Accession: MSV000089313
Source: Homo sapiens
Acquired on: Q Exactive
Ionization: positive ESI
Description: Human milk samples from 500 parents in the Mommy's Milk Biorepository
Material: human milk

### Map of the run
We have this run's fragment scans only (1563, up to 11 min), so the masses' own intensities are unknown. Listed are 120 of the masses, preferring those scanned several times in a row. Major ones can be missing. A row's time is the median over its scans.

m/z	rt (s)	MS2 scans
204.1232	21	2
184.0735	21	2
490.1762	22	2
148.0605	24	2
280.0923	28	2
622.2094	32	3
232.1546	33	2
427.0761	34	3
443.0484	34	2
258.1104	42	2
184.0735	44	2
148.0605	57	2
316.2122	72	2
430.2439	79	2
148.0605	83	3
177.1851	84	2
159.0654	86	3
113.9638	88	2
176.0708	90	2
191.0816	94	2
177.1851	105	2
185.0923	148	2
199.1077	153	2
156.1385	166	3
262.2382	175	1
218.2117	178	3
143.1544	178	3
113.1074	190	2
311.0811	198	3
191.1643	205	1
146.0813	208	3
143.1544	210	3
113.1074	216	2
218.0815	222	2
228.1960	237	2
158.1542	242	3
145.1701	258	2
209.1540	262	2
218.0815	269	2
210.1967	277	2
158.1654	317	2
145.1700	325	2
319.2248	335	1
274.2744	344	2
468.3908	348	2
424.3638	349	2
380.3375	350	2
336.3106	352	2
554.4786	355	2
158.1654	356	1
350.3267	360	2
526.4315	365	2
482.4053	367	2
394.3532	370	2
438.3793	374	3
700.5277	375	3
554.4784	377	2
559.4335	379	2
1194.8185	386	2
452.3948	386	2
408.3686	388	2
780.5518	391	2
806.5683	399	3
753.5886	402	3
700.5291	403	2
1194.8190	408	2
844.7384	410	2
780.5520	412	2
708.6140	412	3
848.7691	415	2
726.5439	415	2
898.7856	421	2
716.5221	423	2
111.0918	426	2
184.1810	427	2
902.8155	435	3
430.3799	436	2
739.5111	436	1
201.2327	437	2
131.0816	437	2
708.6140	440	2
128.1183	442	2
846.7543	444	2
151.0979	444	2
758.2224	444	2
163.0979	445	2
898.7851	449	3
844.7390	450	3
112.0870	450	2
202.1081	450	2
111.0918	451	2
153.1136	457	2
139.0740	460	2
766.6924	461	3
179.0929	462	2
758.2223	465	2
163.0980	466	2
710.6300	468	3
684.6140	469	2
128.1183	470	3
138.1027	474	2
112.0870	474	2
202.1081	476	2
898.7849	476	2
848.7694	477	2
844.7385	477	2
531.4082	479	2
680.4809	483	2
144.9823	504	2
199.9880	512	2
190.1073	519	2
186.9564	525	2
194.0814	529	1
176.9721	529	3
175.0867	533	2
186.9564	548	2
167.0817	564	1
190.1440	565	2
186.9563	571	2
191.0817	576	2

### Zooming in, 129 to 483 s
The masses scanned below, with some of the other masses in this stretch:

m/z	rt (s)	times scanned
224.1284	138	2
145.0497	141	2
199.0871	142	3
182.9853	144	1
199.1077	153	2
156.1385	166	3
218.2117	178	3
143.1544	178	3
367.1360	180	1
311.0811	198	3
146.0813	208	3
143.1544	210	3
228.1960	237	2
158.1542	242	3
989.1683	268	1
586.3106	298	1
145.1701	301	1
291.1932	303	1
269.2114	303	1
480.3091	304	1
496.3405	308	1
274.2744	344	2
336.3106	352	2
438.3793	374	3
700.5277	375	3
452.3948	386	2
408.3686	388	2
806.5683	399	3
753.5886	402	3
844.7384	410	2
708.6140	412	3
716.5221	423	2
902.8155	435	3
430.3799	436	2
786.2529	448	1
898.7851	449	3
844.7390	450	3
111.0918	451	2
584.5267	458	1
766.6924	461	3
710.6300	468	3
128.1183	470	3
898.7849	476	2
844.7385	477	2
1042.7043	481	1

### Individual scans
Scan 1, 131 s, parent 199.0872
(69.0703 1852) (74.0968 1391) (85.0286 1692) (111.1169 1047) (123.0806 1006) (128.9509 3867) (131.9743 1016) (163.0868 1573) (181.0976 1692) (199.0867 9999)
Small ions: 123.0806 C8H11O+, 111.1169 C8H15+, 69.0703 C5H9+.

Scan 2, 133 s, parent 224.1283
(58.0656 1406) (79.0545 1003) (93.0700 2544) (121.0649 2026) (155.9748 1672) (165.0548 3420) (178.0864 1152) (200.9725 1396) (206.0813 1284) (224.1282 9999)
Ion formula probably C12H18NO3+.
Peak formulas, by exact mass:
  m/z 58.0656 C3H8N+
  m/z 79.0545 C6H7+
  m/z 93.0700 C7H9+
  m/z 121.0649 C8H9O+
  m/z 165.0548 C9H9O3+
  m/z 178.0864 C10H12NO2+
  m/z 224.1282 precursor

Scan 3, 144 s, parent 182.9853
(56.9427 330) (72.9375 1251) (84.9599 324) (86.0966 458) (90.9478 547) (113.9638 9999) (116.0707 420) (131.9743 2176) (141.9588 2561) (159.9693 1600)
Likely inorganic or metal-containing ion.

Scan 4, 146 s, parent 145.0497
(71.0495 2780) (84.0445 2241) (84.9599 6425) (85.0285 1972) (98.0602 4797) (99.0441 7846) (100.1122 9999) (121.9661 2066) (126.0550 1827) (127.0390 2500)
Losses from the precursor: H2O to 127.0390, CH2O2 to 99.0441, C2H4O2 to 85.0285, C2H2O3 to 71.0495. Small ions: 127.0390 C6H7O3+, 99.0441 C5H7O2+, 85.0285 C4H5O2+, 84.0445 C4H6NO+, 71.0495 C4H7O+.

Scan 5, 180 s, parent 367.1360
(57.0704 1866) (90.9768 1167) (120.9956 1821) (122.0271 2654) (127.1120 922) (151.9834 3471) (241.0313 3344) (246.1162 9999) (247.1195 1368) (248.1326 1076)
[M+H]+ of C14H26N2O5S2; best candidate, uncertain: CCCCCCCC(=O)NC(CSSCC(N)C(=O)O)C(=O)O.
Candidates for C14H26N2O5S2 [M+H]+, with the chance of each:
  CCCCCCCC(=O)NC(CSSCC(N)C(=O)O)C(=O)O 0.52
  CCCCCCCC(=O)OC(=O)C(N)CSSCC(N)C(=O)O 0.09
  not listed 0.39
Peak formulas, by exact mass:
  m/z 57.0704 C4H9+
  m/z 120.9956 C3H5O3S+
  m/z 122.0271 C3H8NO2S+
  m/z 127.1120 C8H15O+
  m/z 151.9834 C3H6NO2S2+
  m/z 241.0313 C6H13N2O4S2+
  m/z 246.1162 C11H20NO3S+
  m/z 248.1326 C11H22NO3S+

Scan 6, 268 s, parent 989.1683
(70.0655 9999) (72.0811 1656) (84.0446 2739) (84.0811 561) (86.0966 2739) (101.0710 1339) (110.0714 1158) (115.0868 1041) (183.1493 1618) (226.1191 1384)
Small ions: 115.0868 C5H11N2O+, 110.0714 C5H8N3+, 101.0710 C4H9N2O+, 86.0966 C5H12N+, 84.0811 C5H10N+, 84.0446 C4H6NO+, 72.0811 C4H10N+, 70.0655 C4H8N+.

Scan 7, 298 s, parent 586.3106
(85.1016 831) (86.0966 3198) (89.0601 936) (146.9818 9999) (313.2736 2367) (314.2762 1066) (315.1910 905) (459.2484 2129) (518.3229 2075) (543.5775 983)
Small ions: 89.0601 C4H9O2+, 86.0966 C5H12N+, 85.1016 C6H13+.

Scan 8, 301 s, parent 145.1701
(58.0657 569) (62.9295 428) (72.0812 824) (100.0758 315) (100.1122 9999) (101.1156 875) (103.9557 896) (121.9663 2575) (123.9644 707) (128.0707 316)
C8H21N2+; most likely C8H20N2 as [M+H]+. No structure assigned. Likely class: Organonitrogen compounds.
Candidates for C8H20N2 [M+H]+, with the chance of each:
  N,N'-diethylbutane-1,4-diamine, CCNCCCCNCC 0.32
  not listed 0.68
Peak formulas, by exact mass:
  m/z 58.0657 C3H8N+
  m/z 72.0812 C4H10N+
  m/z 100.1122 C6H14N+

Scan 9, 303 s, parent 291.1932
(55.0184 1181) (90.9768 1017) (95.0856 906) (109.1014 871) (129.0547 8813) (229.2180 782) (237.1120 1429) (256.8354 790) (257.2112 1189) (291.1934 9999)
The ion is C16H28NaO3+. Another ion of the same compound would help confirm this.
Peak formulas, by exact mass:
  m/z 55.0184 C3H3O+
  m/z 95.0856 C7H11+
  m/z 109.1014 C8H13+
  m/z 129.0547 C6H9O3+
  m/z 291.1934 precursor

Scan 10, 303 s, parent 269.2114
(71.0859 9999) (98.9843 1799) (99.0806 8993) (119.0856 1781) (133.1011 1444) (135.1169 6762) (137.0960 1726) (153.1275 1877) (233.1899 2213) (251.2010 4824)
Level 3: related to FA 18:2;O, with -C2H4 (-28.0313 Da). So [M+H]+ of C16H28O3. Treat the relationship as a lead only.
Peak formulas, by exact mass:
  m/z 71.0859 C5H11+
  m/z 99.0806 C6H11O+
  m/z 119.0856 C9H11+
  m/z 133.1011 C10H13+
  m/z 135.1169 C10H15+
  m/z 137.0960 C9H13O+
  m/z 153.1275 C10H17O+
  m/z 233.1899 C16H25O+
  m/z 251.2010 C16H27O2+

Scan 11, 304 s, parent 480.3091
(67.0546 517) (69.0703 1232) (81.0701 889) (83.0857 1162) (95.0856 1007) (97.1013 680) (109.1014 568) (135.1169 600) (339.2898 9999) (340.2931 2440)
Lipid: LPE 18:1 (C23H46NO7P, [M+H]+).
Peak formulas, by exact mass:
  m/z 67.0546 C5H7+
  m/z 69.0703 C5H9+
  m/z 81.0701 C6H9+
  m/z 83.0857 C6H11+
  m/z 95.0856 C7H11+
  m/z 97.1013 C7H13+
  m/z 109.1014 C8H13+
  m/z 135.1169 C10H15+
  m/z 339.2898 C21H39O3+

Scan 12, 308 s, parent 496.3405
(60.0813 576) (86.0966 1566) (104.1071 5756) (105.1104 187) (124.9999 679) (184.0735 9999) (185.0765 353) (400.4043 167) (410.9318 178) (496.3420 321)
Lipid: LPC 16:0 (C24H50NO7P, [M+H]+).
Peak formulas, by exact mass:
  m/z 60.0813 C3H10N+
  m/z 86.0966 C5H12N+
  m/z 104.1071 C5H14NO+
  m/z 124.9999 C2H6O4P+
  m/z 184.0735 C5H15NO4P+
  m/z 496.3420 precursor

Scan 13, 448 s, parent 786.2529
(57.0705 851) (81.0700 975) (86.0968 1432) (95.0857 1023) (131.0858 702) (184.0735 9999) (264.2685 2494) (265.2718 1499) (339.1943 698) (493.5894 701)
Small ions: 131.0858 C10H11+, 95.0857 C7H11+, 86.0968 C5H12N+, 81.0700 C6H9+.

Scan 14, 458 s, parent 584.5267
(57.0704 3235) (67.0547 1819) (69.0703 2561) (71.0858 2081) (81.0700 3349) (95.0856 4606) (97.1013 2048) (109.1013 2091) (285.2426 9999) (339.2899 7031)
C35H70NO5+; most likely C35H66O5 as [M+NH4]+. No structure assigned.
Peak formulas, by exact mass:
  m/z 57.0704 C4H9+
  m/z 67.0547 C5H7+
  m/z 69.0703 C5H9+
  m/z 71.0858 C5H11+
  m/z 81.0700 C6H9+
  m/z 95.0856 C7H11+
  m/z 97.1013 C7H13+
  m/z 109.1013 C8H13+
  m/z 285.2426 C17H33O3+
  m/z 339.2899 C21H39O3+

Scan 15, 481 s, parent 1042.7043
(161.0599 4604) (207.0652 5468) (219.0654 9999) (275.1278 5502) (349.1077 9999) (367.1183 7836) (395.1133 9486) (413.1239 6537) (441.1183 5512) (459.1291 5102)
Not annotated.

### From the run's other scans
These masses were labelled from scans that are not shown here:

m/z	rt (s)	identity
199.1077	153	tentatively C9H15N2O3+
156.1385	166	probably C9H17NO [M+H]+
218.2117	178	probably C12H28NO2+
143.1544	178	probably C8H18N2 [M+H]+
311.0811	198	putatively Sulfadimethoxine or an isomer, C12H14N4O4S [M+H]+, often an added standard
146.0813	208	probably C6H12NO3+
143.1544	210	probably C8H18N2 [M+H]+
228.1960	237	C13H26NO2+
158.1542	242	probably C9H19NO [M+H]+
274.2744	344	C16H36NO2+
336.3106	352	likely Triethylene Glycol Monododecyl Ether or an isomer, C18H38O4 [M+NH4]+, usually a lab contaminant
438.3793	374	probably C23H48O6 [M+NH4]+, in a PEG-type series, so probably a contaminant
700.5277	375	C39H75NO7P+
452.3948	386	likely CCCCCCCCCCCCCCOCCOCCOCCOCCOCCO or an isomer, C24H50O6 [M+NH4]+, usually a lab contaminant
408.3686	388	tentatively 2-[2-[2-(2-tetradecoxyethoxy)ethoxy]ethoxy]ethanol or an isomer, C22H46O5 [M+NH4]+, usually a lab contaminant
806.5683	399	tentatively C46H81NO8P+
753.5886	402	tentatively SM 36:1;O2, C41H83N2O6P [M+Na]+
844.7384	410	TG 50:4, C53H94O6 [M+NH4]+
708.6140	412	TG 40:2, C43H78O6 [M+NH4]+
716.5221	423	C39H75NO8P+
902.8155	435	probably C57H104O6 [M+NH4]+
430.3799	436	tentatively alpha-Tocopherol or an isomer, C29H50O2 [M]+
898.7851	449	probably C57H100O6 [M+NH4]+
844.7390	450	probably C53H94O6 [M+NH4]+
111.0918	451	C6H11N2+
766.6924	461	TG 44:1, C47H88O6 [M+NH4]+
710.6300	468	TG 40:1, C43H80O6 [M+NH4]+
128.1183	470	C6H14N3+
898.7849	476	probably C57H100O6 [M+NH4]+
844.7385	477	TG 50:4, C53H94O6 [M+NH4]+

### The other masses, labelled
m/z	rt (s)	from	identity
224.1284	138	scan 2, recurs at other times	tentatively C12H18NO3+ (perhaps background, or a peak's tail)
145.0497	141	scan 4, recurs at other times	unknown (perhaps background, or a peak's tail)
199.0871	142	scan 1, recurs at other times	unknown (perhaps background, or a peak's tail)
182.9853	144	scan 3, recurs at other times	probably an inorganic or metal-containing ion (perhaps background, or a peak's tail)
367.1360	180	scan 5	tentatively CCCCCCCC(=O)NC(CSSCC(N)C(=O)O)C(=O)O, C14H26N2O5S2 [M+H]+
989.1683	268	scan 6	unknown
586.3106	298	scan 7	unknown
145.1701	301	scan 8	probably C8H20N2 [M+H]+
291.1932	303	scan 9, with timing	probably [M+Na]+ of the molecule that gives 269.2114 (C16H28O3)
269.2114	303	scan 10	probably C16H28O3 [M+H]+
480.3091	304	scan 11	LPE 18:1, C23H46NO7P [M+H]+
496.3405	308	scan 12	LPC 16:0, C24H50NO7P [M+H]+
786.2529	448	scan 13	unknown
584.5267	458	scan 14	probably C35H66O5 [M+NH4]+
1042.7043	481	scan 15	unknown

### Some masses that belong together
- At 303 s, 2 masses probably come from one molecule, C16H28O3: 269.2114 [M+H]+ and 291.1932 [M+Na]+.